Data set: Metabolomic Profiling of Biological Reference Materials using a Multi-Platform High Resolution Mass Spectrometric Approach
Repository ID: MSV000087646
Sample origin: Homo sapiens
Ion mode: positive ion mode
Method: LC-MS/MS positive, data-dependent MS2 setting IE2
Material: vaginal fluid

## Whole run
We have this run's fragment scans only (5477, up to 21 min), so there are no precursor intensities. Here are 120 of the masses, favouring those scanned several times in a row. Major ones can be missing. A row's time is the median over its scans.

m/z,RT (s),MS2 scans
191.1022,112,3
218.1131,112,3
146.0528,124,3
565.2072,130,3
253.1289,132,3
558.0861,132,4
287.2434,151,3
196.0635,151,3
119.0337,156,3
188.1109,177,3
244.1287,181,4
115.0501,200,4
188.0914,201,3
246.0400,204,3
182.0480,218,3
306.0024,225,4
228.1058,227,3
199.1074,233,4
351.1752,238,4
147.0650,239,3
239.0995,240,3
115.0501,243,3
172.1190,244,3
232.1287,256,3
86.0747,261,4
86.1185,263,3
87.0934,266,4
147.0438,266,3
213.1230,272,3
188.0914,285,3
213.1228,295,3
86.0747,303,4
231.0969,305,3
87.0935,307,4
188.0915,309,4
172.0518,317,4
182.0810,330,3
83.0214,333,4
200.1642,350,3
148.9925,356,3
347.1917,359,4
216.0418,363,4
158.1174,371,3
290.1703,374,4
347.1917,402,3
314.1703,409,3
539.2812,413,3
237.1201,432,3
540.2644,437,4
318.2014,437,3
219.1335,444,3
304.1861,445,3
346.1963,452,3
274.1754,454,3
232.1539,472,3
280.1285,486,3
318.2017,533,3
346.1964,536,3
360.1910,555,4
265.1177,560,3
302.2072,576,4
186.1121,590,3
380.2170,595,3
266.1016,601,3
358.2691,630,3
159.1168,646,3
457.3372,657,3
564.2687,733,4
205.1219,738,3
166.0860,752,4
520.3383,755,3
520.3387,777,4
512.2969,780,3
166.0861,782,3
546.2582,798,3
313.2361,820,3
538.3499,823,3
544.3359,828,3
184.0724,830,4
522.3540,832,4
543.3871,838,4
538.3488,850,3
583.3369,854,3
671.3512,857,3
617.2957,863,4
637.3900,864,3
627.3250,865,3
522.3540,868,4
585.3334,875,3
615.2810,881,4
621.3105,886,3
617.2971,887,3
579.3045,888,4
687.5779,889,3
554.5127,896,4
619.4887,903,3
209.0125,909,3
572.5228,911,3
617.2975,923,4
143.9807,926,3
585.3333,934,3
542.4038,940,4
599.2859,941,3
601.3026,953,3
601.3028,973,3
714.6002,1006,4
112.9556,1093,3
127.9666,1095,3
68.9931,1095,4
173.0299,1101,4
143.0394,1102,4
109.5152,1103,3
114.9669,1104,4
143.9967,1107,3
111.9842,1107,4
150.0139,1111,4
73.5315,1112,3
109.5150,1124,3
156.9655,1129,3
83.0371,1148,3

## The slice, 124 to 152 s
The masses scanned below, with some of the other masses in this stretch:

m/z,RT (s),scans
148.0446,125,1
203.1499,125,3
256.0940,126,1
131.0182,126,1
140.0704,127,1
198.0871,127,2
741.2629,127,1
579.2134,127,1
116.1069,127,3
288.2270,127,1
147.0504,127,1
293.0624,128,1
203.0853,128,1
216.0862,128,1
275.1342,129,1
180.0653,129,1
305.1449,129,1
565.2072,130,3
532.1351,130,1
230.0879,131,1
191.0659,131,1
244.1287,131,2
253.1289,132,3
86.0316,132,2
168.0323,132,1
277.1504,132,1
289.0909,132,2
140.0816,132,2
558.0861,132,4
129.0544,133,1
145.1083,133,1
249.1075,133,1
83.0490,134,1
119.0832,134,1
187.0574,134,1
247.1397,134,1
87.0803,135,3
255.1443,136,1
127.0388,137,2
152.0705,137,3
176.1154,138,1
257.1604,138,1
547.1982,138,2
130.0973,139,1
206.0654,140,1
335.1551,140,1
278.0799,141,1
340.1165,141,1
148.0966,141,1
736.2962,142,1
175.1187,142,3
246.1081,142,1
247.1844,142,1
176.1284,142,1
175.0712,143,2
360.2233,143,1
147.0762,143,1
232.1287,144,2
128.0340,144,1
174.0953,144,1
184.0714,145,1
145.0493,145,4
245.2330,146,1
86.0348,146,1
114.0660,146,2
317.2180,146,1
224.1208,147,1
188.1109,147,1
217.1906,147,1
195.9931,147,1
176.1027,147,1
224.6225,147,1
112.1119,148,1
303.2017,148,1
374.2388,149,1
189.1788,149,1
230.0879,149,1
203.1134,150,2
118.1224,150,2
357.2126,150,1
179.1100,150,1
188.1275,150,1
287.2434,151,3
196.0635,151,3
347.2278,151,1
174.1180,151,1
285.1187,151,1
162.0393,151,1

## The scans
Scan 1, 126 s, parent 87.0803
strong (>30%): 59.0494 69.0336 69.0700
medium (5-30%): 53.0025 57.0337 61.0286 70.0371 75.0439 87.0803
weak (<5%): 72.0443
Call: C5H11O+; most likely C5H10O as [M+H]+. No structure assigned. Estimated probability 0.92. Likely class: Organooxygen compounds. A better scan would help confirm this.
Candidates for C5H10O [M+H]+, with the chance of each:
Cyclopentanol, OC1CCCC1 (0.31)
2-methyl-3-buten-2-ol, C=CC(C)(C)O (0.05)
something else (0.64)
Fragment ions:
57.0337 C3H5O+ loss of C2H6
59.0494 C3H7O+ loss of C2H4
69.0700 C5H9+ loss of H2O
87.0803 C5H11O+ (precursor)

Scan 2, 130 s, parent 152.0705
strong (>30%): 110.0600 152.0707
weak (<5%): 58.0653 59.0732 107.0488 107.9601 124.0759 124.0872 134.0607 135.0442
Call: Ion formula C8H10NO2+; adduct and structure open. Estimated probability 1.00.
Fragment ions:
107.0488 C7H7O+ loss of CH3NO
110.0600 C6H8NO+ loss of C2H2O
124.0759 C7H10NO+ loss of CO
134.0607 C8H8NO+ loss of H2O
135.0442 C8H7O2+ loss of NH3
152.0707 C8H10NO2+ (precursor)

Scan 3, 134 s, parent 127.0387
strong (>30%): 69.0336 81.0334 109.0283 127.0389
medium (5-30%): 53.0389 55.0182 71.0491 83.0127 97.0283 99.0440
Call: Level 3: related to the [M+H-H2O]+ ion of Monomethyl glutaric acid, COC(=O)CCCC(=O)O, with -H2 (-2.0157 Da). That gives C6H7O3+. The formula is firmer than the structure.
Fragment ions:
53.0389 C4H5+ loss of C2H2O3
55.0182 C3H3O+ loss of C3H4O2
69.0336 C4H5O+ loss of C2H2O2
71.0491 C4H7O+ loss of C2O2
81.0334 C5H5O+ loss of CH2O2
83.0127 C4H3O2+ loss of C2H4O
97.0283 C5H5O2+ loss of CH2O
99.0440 C5H7O2+ loss of CO
109.0283 C6H5O2+ loss of H2O
127.0389 C6H7O3+ (precursor)

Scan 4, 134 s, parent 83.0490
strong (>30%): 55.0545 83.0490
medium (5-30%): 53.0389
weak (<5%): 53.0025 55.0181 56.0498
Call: Ion formula C5H7O+; adduct and structure open. Estimated probability 1.00.
Fragment ions:
53.0389 C4H5+ loss of CH2O
55.0545 C4H7+ loss of CO
83.0490 C5H7O+ (precursor)

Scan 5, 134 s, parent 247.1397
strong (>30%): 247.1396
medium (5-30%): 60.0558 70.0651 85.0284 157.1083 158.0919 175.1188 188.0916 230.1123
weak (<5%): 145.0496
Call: C9H19N4O4+; most likely C9H18N4O4 as [M+H]+. No structure assigned. Estimated probability 0.97.
Candidates for C9H18N4O4 [M+H]+, with the chance of each:
CC(OC(=O)C(N)CCCN=C(N)N)C(=O)O (0.39)
CC(O)C(=O)OC(=O)C(N)CCCN=C(N)N (0.06)
CCC(=O)OOC(=O)C(N)CCCN=C(N)N (0.04)
something else (0.51)
Fragment ions:
70.0651 C4H8N+ loss of C5H11N3O4
85.0284 C4H5O2+ loss of C5H14N4O2
145.0496 C6H9O4+ loss of C3H10N4
157.1083 C6H13N4O+ loss of C3H6O3
158.0919 C6H12N3O2+ loss of C3H7NO2
175.1188 C6H15N4O2+ loss of C3H4O2
188.0916 C8H14NO4+ loss of CH5N3
230.1123 C9H16N3O4+ loss of NH3
247.1396 C9H19N4O4+ (precursor)

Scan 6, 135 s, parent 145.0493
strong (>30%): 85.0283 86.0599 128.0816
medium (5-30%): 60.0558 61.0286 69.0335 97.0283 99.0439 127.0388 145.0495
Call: Ion formula C6H9O4+; adduct and structure open. Estimated probability 0.99.
Fragment ions:
61.0286 C2H5O2+ loss of C4H4O2
69.0335 C4H5O+ loss of C2H4O3
85.0283 C4H5O2+ loss of C2H4O2
97.0283 C5H5O2+ loss of CH4O2
99.0439 C5H7O2+ loss of CH2O2
127.0388 C6H7O3+ loss of H2O
145.0495 C6H9O4+ (precursor)

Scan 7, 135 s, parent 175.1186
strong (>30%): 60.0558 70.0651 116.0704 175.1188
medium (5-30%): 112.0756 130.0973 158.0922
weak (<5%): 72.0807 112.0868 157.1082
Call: Level 2: Arginine | C6H14N4O2 | [M+H]+ | C(=N)(N)NCCCC(N)C(=O)O.
Fragment ions:
70.0651 C4H8N+ loss of C2H7N3O2
72.0807 C4H10N+ loss of C2H5N3O2
112.0868 C5H10N3+ loss of CH5NO2
116.0704 C5H10NO2+ from *CCCC(N)C(=O)O
130.0973 C5H12N3O+ loss of CH3NO
157.1082 C6H13N4O+ loss of H2O
158.0922 C6H12N3O2+ loss of NH3
175.1188 C6H15N4O2+ (precursor)

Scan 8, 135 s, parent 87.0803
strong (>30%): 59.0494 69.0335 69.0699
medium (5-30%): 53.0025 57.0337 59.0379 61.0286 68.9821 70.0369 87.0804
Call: C5H11O+; most likely C5H10O as [M+H]+. No structure assigned. Estimated probability 0.92. Likely class: Organooxygen compounds.
Candidates for C5H10O [M+H]+, with the chance of each:
2-methyl-3-buten-2-ol, C=CC(C)(C)O (0.27)
Cyclopentanol, OC1CCCC1 (0.08)
2-Pentanone, CCCC(C)=O (0.03)
Isovaleraldehyde, CC(C)CC=O (0.03)
2-methylbutanal, CCC(C)C=O (0.03)
something else (0.56)
Fragment ions:
57.0337 C3H5O+ loss of C2H6
59.0494 C3H7O+ loss of C2H4
69.0699 C5H9+ loss of H2O
87.0804 C5H11O+ (precursor)

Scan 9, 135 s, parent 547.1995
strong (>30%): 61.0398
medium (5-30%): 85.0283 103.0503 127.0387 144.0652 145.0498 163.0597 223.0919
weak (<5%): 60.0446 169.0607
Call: Ion formula C19H35N2O16+; adduct and structure open. Estimated probability 0.98.
Fragment ions:
60.0446 C2H6NO+
85.0283 C4H5O2+
103.0503 C3H7N2O2+
127.0387 C6H7O3+
144.0652 C6H10NO3+
145.0498 C6H9O4+
163.0597 C6H11O5+
223.0919 C7H15N2O6+

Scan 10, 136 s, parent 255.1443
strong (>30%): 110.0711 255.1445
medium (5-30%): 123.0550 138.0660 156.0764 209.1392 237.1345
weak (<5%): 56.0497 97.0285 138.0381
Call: Formula C11H18N4O3, ion [M+H]+. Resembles histidyl-dl-valine (CC(C)C(NC(=O)C(N)Cc1cnc[nH]1)C(=O)O) but not peak for peak; possibly an isomer.
Fragment ions:
110.0711 C5H8N3+ loss of C6H11NO3
138.0660 C6H8N3O+ loss of C5H11NO2
156.0764 C6H10N3O2+ loss of C5H9NO
209.1392 C10H17N4O+ loss of CH2O2
237.1345 C11H17N4O2+ loss of H2O
255.1445 C11H19N4O3+ (precursor)

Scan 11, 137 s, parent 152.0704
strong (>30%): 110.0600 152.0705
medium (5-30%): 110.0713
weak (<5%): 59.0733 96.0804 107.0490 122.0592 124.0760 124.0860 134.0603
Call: Ion formula C8H10NO2+; adduct and structure open. Estimated probability 1.00.
Candidates for C8H9NO2 [M+H]+, with the chance of each:
Acetaminophen, CC(=O)Nc1ccc(O)cc1 (0.17)
something else (0.83)
Fragment ions:
110.0600 C6H8NO+ loss of C2H2O
124.0760 C7H10NO+ loss of CO
134.0603 C8H8NO+ loss of H2O
152.0705 C8H10NO2+ (precursor)

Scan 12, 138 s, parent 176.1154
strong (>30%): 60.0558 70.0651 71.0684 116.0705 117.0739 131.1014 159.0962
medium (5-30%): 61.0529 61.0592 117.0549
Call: Small ions: 117.0549 C5H9O3+, 116.0705 C5H10NO2+, 70.0651 C4H8N+. Commonly read as 70.0651 (proline immonium), though other structures fit.

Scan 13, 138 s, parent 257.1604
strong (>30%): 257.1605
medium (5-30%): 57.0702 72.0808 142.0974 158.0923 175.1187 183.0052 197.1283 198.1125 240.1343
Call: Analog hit: C4:0 N-Acyl Arginine | CCCC(=O)NC(CCCN=C(N)N)C(=O)O | [M+H]+ | delta +12.0000 | +C. That gives C11H20N4O3 ([M+H]+). The scaffold is a hypothesis.
Fragment ions:
72.0808 C4H10N+ loss of C7H11N3O3
142.0974 C6H12N3O+ loss of C5H9NO2
158.0923 C6H12N3O2+ loss of C5H9NO
175.1187 C6H15N4O2+ loss of C5H6O
197.1283 C10H17N2O2+ loss of CH4N2O
198.1125 C10H16NO3+ loss of CH5N3
240.1343 C11H18N3O3+ loss of NH3
257.1605 C11H21N4O3+ (precursor)

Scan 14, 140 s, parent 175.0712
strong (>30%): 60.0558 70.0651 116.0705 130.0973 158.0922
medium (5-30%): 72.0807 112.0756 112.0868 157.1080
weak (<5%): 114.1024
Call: Ion formula C6H11N2O4+; adduct and structure open.

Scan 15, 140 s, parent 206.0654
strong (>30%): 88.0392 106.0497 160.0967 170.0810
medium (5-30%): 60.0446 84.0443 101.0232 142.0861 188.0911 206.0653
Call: [M+H]+ of C7H11NO6, probably O-succinyl-serine, NC(COC(=O)CCC(=O)O)C(=O)O. Estimated probability 0.71. Likely class: Carboxylic acids and derivatives.
Candidates for C7H11NO6 [M+H]+, with the chance of each:
O-succinyl-serine, NC(COC(=O)CCC(=O)O)C(=O)O (0.71)
something else (0.29)
Fragment ions:
60.0446 C2H6NO+ loss of C5H6O5
84.0443 C4H6NO+ loss of C3H6O5
88.0392 C3H6NO2+ loss of C4H6O4
101.0232 C4H5O3+ from *C(=O)CCC(=O)O
106.0497 C3H8NO3+ loss of C4H4O3
206.0653 C7H12NO6+ (precursor)

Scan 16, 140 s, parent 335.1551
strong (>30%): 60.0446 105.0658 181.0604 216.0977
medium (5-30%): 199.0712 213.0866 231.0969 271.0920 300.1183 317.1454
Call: C12H23N4O7+; most likely C12H22N4O7 as [M+H]+. No structure assigned. Estimated probability 1.00.
Candidates for C12H22N4O7 [M+H]+, with the chance of each:
Ser-Gln-Thr, CC(O)C(NC(=O)C(CCC(N)=O)NC(=O)C(N)CO)C(=O)O (0.47)
something else (0.53)
Fragment ions:
60.0446 C2H6NO+
105.0658 C3H9N2O2+
181.0604 C8H9N2O3+
199.0712 C8H11N2O4+ loss of C4H12N2O3
213.0866 C9H13N2O4+ loss of C3H10N2O3
216.0977 C8H14N3O4+ loss of C4H9NO3
231.0969 C9H15N2O5+ loss of C3H8N2O2
271.0920 C11H15N2O6+
300.1183 C12H18N3O6+ loss of H2O + NH3
317.1454 C12H21N4O6+ loss of H2O

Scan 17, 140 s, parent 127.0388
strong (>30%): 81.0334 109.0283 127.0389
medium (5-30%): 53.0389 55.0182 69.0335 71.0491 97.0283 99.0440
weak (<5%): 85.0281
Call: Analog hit: Monomethyl glutaric acid | COC(=O)CCCC(=O)O | [M+H-H2O]+ | delta -2.0157 | -H2. That gives C6H7O3+. Treat the relationship as a lead only.
Fragment ions:
53.0389 C4H5+ loss of C2H2O3
55.0182 C3H3O+ loss of C3H4O2
69.0335 C4H5O+ loss of C2H2O2
71.0491 C4H7O+ loss of C2O2
81.0334 C5H5O+ loss of CH2O2
85.0281 C4H5O2+ loss of C2H2O
97.0283 C5H5O2+ loss of CH2O
99.0440 C5H7O2+ loss of CO
109.0283 C6H5O2+ loss of H2O
127.0389 C6H7O3+ (precursor)

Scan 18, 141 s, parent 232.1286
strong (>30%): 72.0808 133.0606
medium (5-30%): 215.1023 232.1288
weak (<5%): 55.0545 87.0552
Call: Ion formula C9H18N3O4+; adduct and structure open. Estimated probability 1.00. Likely class: Carboxylic acids and derivatives.
Fragment ions:
72.0808 C4H10N+ loss of C5H8N2O4
87.0552 C3H7N2O+ loss of C6H11NO3
133.0606 C4H9N2O3+ loss of C5H9NO
215.1023 C9H15N2O4+ loss of NH3
232.1288 C9H18N3O4+ (precursor)

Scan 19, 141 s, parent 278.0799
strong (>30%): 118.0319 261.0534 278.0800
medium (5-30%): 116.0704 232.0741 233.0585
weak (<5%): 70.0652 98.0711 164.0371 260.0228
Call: C9H16N3O5S+; most likely C9H15N3O5S as [M+H]+. No structure assigned. Estimated probability 0.86. Likely class: Carboxylic acids and derivatives.
Candidates for C9H15N3O5S [M+H]+, with the chance of each:
NC(=O)CC(NC(=O)C1C[S+]([O-])CCN1)C(=O)O (in silico) (0.11)
something else (0.89)
Fragment ions:
116.0704 C5H10NO2+ loss of C4H6N2O3S
118.0319 C4H8NOS+ loss of C5H8N2O4
232.0741 C8H14N3O3S+ loss of CH2O2
233.0585 C8H13N2O4S+ loss of CH3NO
261.0534 C9H13N2O5S+ loss of NH3
278.0800 C9H16N3O5S+ (precursor)

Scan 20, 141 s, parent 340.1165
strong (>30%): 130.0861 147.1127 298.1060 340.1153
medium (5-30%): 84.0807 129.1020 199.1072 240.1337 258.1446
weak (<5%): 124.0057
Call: Tentative composition C11H22N3O7S+. Estimated probability 0.61. Likely class: Carboxylic acids and derivatives.
Candidates for C11H21N3O7S [M+H]+, with the chance of each:
CC(=O)NC(CS(=O)(=O)O)C(=O)NC(CCCCN)C(=O)O (in silico) (0.09)
CC(=O)NC(CS(=O)(=O)O)C(=O)OC(=O)C(N)CCCCN (0.06)
something else (0.85)
Fragment ions:
84.0807 C5H10N+
124.0057 C2H6NO3S+
129.1020 C6H13N2O+
130.0861 C6H12NO2+
147.1127 C6H15N2O2+ loss of C5H7NO5S
199.1072 C9H15N2O3+ loss of C2H7NO4S
240.1337 C11H18N3O3+
258.1446 C11H20N3O4+ loss of H2O3S
298.1060 C9H20N3O6S+ loss of C2H2O
340.1153 C11H22N3O7S+ (precursor)

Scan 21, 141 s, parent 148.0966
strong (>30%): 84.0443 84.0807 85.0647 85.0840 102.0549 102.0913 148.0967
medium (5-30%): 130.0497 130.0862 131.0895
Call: Ion formula C6H14NO3+; adduct and structure open. Estimated probability 1.00. Likely class: Carboxylic acids and derivatives.
Fragment ions:
84.0443 C4H6NO+
84.0807 C5H10N+ loss of CH2O2 + H2O
85.0647 C5H9O+ loss of CH5NO2
102.0549 C4H8NO2+ loss of C2H6O
102.0913 C5H12NO+ loss of CH2O2
130.0862 C6H12NO2+ loss of H2O
148.0967 C6H14NO3+ (precursor)

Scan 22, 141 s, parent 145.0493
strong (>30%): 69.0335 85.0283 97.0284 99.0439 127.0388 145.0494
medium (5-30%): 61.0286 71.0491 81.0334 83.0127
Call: Level 3: related to the [M+H-H2O]+ ion of Monomethyl glutaric acid, COC(=O)CCCC(=O)O, with +O (+15.9949 Da). Ion formula C6H9O4+. Reads as an extra oxygen (hydroxylated or oxidized form). Treat the relationship as a lead only.
Fragment ions:
61.0286 C2H5O2+ loss of C4H4O2
69.0335 C4H5O+ loss of C2H4O3
71.0491 C4H7O+ loss of C2H2O3
81.0334 C5H5O+ loss of CH2O2 + H2O
85.0283 C4H5O2+ loss of C2H4O2
97.0284 C5H5O2+ loss of CH4O2
99.0439 C5H7O2+ loss of CH2O2
127.0388 C6H7O3+ loss of H2O
145.0494 C6H9O4+ (precursor)

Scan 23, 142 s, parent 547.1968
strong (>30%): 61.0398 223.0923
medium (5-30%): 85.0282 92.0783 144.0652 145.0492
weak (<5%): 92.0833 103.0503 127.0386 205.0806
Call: C19H35N2O16+; most likely C19H34N2O16 as [M+H]+. No structure assigned. Estimated probability 0.94.
Candidates for C19H34N2O16 [M+H]+, with the chance of each:
NC(=O)NC1OC(CO)C(OC2OC(CO)C(OC3OC(CO)C(O)C(O)C3O)C(O)C2O)C(O)C1O (in silico) (0.06)
NC(=O)NC1OC(CO)C(OC2OC(CO)C(O)C(OC3OC(CO)C(O)C(O)C3O)C2O)C(O)C1O (in silico) (0.06)
O=C(NC1OC(CO)C(O)C(O)C1O)NC1OC(CO)C(OC2OC(CO)C(O)C(O)C2O)C(O)C1O (0.04)
something else (0.84)
Fragment ions:
85.0282 C4H5O2+
103.0503 C3H7N2O2+
127.0386 C6H7O3+
144.0652 C6H10NO3+
145.0492 C6H9O4+
223.0923 C7H15N2O6+

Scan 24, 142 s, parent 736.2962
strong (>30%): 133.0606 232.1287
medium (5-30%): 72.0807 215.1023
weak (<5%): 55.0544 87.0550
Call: Small ions: 72.0807 C4H10N+. Candidate ion formulas, none certain: C27H50N3O20+ 0.18.

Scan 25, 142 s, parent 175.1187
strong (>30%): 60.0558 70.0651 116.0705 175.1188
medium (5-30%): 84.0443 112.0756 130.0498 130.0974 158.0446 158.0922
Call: Tentative: Arginine (C6H14N4O2, [M+H]+), N=C(N)NCCCC(N)C(=O)O, or a close isomer.
Fragment ions:
70.0651 C4H8N+ loss of C2H7N3O2
116.0705 C5H10NO2+ loss of CH5N3
130.0974 C5H12N3O+ loss of CH3NO
158.0922 C6H12N3O2+ loss of NH3
175.1188 C6H15N4O2+ (precursor)

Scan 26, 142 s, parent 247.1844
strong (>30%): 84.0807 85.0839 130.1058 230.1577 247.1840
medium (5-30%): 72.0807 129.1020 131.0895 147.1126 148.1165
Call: Tentative composition C11H24N3O3+. What was isolated is the M+1 isotope of that ion.

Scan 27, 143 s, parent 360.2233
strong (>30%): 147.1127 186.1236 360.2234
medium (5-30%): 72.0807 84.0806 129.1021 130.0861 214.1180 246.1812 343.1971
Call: [M+H]+ of C15H29N5O5; a weak lead is Asn-Val-Lys, CC(C)C(NC(=O)C(N)CC(N)=O)C(=O)NC(CCCCN)C(=O)O or something close to it. Estimated probability 0.52.
Fragment ions:
72.0807 C4H10N+
84.0806 C5H10N+
129.1021 C6H13N2O+
130.0861 C6H12NO2+
147.1127 C6H15N2O2+
186.1236 C8H16N3O2+ loss of C7H14N2O3
214.1180 C9H16N3O3+ loss of C6H14N2O2
246.1812 C11H24N3O3+ loss of C4H6N2O2
343.1971 C15H27N4O5+ loss of NH3
360.2234 C15H30N5O5+ (precursor)

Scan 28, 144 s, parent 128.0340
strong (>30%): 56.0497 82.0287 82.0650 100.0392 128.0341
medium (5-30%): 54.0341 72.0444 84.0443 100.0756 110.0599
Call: Ion formula C5H6NO3+; adduct and structure open. Estimated probability 0.99.
Fragment ions:
54.0341 C3H4N+ loss of C2H2O3
56.0497 C3H6N+ loss of C2O3
72.0444 C3H6NO+ loss of C2O2
82.0287 C4H4NO+ loss of CH2O2
84.0443 C4H6NO+ loss of CO2
100.0392 C4H6NO2+ loss of CO
128.0341 C5H6NO3+ (precursor)

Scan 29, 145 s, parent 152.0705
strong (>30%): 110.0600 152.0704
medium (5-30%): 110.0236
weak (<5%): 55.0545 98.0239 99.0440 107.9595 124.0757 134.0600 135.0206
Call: Ion formula C8H10NO2+; adduct and structure open. Estimated probability 1.00.
Fragment ions:
55.0545 C4H7+ loss of C4H3NO2
98.0239 C4H4NO2+ loss of C4H6
99.0440 C5H7O2+ loss of C3H3N
110.0236 C5H4NO2+ loss of C3H6
110.0600 C6H8NO+ loss of C2H2O
124.0757 C7H10NO+ loss of CO
134.0600 C8H8NO+ loss of H2O
152.0704 C8H10NO2+ (precursor)

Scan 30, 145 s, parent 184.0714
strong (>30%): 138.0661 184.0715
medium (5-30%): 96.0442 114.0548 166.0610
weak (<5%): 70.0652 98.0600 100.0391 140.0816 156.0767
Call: C7H10N3O3+; most likely C7H9N3O3 as [M+H]+. No structure assigned. Estimated probability 0.96.
Fragment ions:
96.0442 C5H6NO+ loss of C2H4N2O2
114.0548 C5H8NO2+ loss of C2H2N2O
138.0661 C6H8N3O+ loss of CH2O2
140.0816 C6H10N3O+ loss of CO2
166.0610 C7H8N3O2+ loss of H2O
184.0715 C7H10N3O3+ (precursor)

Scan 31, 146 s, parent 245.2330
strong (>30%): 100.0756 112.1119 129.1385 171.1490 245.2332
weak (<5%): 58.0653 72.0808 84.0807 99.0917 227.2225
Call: C12H28N4O, seen as [M+H]+. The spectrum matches N1-acetylspermine, C(CCCNCCCN)NCCCN=C(C)O (MSI level 2). Belongs to Organic acids and derivatives / Carboxylic acids and derivatives.
Fragment ions:
58.0653 C3H8N+ loss of C9H21N3O
72.0808 C4H10N+ loss of C8H19N3O
84.0807 C5H10N+ loss of C7H19N3O
99.0917 C5H11N2+ loss of C7H18N2O
100.0756 C5H10NO+ from *CCCN=C(C)O
112.1119 C7H14N+ loss of C5H15N3O
129.1385 C7H17N2+ from *CCCCNCCCN
171.1490 C9H19N2O+ from *CCCCNCCCN=C(C)O
227.2225 C12H27N4+ loss of H2O
245.2332 C12H29N4O+ (precursor)

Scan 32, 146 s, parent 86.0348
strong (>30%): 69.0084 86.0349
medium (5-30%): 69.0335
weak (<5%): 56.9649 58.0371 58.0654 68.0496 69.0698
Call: C2H4N3O+; most likely C2H3N3O as [M+H]+. No structure assigned. Estimated probability 0.94.
Candidates for C2H3N3O [M+H]+, with the chance of each:
N=c1cn[nH]o1 (0.17)
cyanourea, N#CNC(N)=O (0.03)
something else (0.80)
Fragment ions:
69.0084 C2HN2O+ loss of NH3
86.0349 C2H4N3O+ (precursor)

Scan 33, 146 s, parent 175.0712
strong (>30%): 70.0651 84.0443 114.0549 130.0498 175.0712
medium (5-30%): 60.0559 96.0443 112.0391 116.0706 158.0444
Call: Ion formula C6H11N2O4+; adduct and structure open. Estimated probability 1.00. Likely class: Carboxylic acids and derivatives.
Fragment ions:
70.0651 C4H8N+ loss of C2H3NO4
84.0443 C4H6NO+ loss of C2H5NO3
96.0443 C5H6NO+ loss of CH5NO3
112.0391 C5H6NO2+ loss of CH5NO2
114.0549 C5H8NO2+ loss of CH3NO2
116.0706 C5H10NO2+ loss of CHNO2
130.0498 C5H8NO3+ loss of CH3NO
158.0444 C6H8NO4+ loss of NH3
175.0712 C6H11N2O4+ (precursor)

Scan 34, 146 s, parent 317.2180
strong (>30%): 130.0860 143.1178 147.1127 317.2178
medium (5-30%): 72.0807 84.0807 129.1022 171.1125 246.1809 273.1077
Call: [M+H]+ of C14H28N4O4; a weak lead is alanylvalyllysine, CC(N)C(=O)NC(C(=O)NC(CCCCN)C(=O)O)C(C)C or something close to it. Estimated probability 0.50. Likely class: Polypeptides.
Candidates for C14H28N4O4 [M+H]+, with the chance of each:
alanylvalyllysine, CC(N)C(=O)NC(C(=O)NC(CCCCN)C(=O)O)C(C)C (0.19)
something else (0.81)
Fragment ions:
72.0807 C4H10N+
84.0807 C5H10N+
129.1022 C6H13N2O+ loss of C8H16N2O3
130.0860 C6H12NO2+ loss of C8H17N3O2
143.1178 C7H15N2O+ loss of C7H14N2O3
147.1127 C6H15N2O2+ loss of C8H14N2O2
171.1125 C8H15N2O2+ loss of C6H14N2O2
246.1809 C11H24N3O3+ loss of C3H5NO
317.2178 C14H29N4O4+ (precursor)

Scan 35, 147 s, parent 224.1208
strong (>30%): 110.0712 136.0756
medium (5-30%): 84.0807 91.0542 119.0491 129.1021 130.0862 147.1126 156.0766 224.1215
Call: Small ions: 110.0712 C5H8N3+, 91.0542 C7H7+, 84.0807 C5H10N+. Commonly read as 110.0712 (histidine immonium), 84.0807 (lysine or pipecolate immonium), though other structures fit.

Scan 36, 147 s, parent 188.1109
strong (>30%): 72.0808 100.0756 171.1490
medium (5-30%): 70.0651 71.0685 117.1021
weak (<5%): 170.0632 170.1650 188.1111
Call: Small ions: 100.0756 C5H10NO+, 72.0808 C4H10N+, 70.0651 C4H8N+.

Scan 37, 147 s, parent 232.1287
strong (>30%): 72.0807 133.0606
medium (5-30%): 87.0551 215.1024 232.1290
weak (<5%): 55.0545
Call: C9H18N3O4+; most likely C9H17N3O4 as [M+H]+. No structure assigned. Estimated probability 1.00. Likely class: Carboxylic acids and derivatives.
Candidates for C9H17N3O4 [M+H]+, with the chance of each:
H-Val-Asn-OH, CC(C)C(N)C(=O)NC(CC(N)=O)C(=O)O (0.48)
something else (0.52)
Fragment ions:
72.0807 C4H10N+ loss of C5H8N2O4
87.0551 C3H7N2O+ loss of C6H11NO3
133.0606 C4H9N2O3+ loss of C5H9NO
215.1024 C9H15N2O4+ loss of NH3
232.1290 C9H18N3O4+ (precursor)

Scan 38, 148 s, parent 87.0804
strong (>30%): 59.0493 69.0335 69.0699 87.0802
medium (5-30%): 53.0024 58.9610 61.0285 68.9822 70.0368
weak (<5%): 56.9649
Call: C5H11O+; most likely C5H10O as [M+H]+. No structure assigned. Estimated probability 0.92. Likely class: Organooxygen compounds. A better scan would help confirm this.
Candidates for C5H10O [M+H]+, with the chance of each:
Cyclopentanol, OC1CCCC1 (0.31)
2-methyl-3-buten-2-ol, C=CC(C)(C)O (0.05)
something else (0.64)
Fragment ions:
59.0493 C3H7O+ loss of C2H4
69.0699 C5H9+ loss of H2O
87.0802 C5H11O+ (precursor)

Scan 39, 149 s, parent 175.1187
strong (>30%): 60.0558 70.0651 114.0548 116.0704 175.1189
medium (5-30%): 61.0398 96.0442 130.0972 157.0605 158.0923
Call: Ion formula C6H15N4O2+; adduct and structure open. Possibly formed in the source. Estimated probability 1.00.
Fragment ions:
70.0651 C4H8N+ loss of C2H7N3O2
96.0442 C5H6NO+
114.0548 C5H8NO2+ loss of CH7N3
116.0704 C5H10NO2+ loss of CH5N3
130.0972 C5H12N3O+ loss of CH3NO
158.0923 C6H12N3O2+ loss of NH3
175.1189 C6H15N4O2+ (precursor)

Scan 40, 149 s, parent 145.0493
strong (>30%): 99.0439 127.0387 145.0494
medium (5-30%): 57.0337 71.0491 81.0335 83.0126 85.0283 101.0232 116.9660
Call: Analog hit: Monomethyl glutaric acid | COC(=O)CCCC(=O)O | [M+H-H2O]+ | delta +15.9949 | +O. That gives C6H9O4+. The scaffold is a hypothesis.
Fragment ions:
57.0337 C3H5O+ loss of C3H4O3
71.0491 C4H7O+ loss of C2H2O3
81.0335 C5H5O+ loss of CH2O2 + H2O
85.0283 C4H5O2+ loss of C2H4O2
99.0439 C5H7O2+ loss of CH2O2
101.0232 C4H5O3+ loss of C2H4O
127.0387 C6H7O3+ loss of H2O
145.0494 C6H9O4+ (precursor)

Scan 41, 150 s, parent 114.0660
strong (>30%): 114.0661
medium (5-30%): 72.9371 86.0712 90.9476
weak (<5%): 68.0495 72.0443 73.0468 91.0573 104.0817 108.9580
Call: Ion formula C4H8N3O+; adduct and structure open. A better scan would help confirm this.

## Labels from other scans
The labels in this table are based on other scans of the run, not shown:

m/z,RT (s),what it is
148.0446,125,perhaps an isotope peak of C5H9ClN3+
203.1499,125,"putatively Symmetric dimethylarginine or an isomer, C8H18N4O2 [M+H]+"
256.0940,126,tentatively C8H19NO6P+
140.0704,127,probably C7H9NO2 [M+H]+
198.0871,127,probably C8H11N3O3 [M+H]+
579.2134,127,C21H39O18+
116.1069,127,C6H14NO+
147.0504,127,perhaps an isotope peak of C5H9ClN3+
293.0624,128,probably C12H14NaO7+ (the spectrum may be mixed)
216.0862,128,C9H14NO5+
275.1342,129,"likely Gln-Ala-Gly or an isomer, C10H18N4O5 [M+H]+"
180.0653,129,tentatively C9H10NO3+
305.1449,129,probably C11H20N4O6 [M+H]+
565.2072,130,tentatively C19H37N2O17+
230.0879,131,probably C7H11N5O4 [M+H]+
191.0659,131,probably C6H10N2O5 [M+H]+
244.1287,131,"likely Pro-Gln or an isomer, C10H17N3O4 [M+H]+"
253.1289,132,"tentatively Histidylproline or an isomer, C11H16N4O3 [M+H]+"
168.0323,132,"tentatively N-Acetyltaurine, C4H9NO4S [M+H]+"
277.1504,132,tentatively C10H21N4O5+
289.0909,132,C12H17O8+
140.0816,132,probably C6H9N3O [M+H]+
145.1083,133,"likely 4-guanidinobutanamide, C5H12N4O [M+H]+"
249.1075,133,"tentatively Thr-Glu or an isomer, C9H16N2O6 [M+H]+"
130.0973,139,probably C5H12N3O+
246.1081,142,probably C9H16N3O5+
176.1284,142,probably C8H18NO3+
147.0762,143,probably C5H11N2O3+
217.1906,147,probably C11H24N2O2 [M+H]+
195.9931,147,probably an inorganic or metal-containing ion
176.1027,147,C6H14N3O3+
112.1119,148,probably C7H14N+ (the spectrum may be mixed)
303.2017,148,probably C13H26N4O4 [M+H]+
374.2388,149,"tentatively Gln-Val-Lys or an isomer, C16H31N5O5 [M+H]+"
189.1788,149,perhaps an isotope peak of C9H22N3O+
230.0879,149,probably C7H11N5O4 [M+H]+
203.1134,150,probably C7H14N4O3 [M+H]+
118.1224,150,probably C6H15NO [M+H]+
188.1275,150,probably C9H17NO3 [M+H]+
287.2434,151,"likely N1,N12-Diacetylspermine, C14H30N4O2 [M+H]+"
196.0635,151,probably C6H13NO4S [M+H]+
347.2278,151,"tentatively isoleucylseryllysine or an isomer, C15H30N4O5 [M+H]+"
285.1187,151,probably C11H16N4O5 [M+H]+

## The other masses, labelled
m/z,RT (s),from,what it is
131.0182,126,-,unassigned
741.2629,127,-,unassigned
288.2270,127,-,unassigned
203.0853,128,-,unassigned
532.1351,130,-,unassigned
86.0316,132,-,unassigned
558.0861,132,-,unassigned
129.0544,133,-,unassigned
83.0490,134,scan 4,C5H7O+
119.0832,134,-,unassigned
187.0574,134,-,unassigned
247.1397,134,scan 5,probably C9H18N4O4 [M+H]+
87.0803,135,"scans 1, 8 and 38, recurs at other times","probably C5H10O [M+H]+ (perhaps background, or a peak's tail)"
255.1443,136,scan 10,"tentatively histidyl-dl-valine or an isomer, C11H18N4O3 [M+H]+"
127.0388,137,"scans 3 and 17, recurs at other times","C6H7O3+ (perhaps background, or a peak's tail)"
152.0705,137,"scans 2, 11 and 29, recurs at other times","C8H10NO2+ (perhaps background, or a peak's tail)"
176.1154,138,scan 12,unassigned
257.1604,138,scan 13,probably C11H20N4O3 [M+H]+
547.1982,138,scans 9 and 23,probably C19H34N2O16 [M+H]+
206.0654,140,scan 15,"likely O-succinyl-serine, C7H11NO6 [M+H]+"
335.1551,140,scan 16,probably C12H22N4O7 [M+H]+
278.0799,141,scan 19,probably C9H15N3O5S [M+H]+
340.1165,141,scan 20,tentatively C11H22N3O7S+
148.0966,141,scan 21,C6H14NO3+
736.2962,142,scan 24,unassigned
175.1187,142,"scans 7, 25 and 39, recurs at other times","putatively Arginine, C6H14N4O2 [M+H]+ (perhaps background, or a peak's tail)"
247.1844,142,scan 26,perhaps an isotope peak of C11H24N3O3+
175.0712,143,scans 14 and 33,probably C6H11N2O4+
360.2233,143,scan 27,"tentatively Asn-Val-Lys or an isomer, C15H29N5O5 [M+H]+"
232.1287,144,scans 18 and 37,probably C9H17N3O4 [M+H]+
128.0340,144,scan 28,C5H6NO3+
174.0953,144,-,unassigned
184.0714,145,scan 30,probably C7H9N3O3 [M+H]+
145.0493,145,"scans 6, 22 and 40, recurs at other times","C6H9O4+ (perhaps background, or a peak's tail)"
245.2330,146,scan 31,"putatively N1-acetylspermine, C12H28N4O [M+H]+"
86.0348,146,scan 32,probably C2H3N3O [M+H]+
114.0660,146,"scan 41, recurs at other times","probably C4H8N3O+ (perhaps background, or a peak's tail)"
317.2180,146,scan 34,"tentatively alanylvalyllysine or an isomer, C14H28N4O4 [M+H]+"
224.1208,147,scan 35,unassigned
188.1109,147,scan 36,unassigned
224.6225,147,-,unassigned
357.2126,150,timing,probably [M+H-NH3]+ of the molecule that gives 374.2388 (tentatively Gln-Val-Lys or an isomer)
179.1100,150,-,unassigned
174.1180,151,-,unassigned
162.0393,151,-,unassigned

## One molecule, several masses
- At 149 s, 2 masses probably come from one molecule, tentatively Gln-Val-Lys or an isomer (C16H31N5O5): 374.2388 [M+H]+ and 357.2126 [M+H-NH3]+.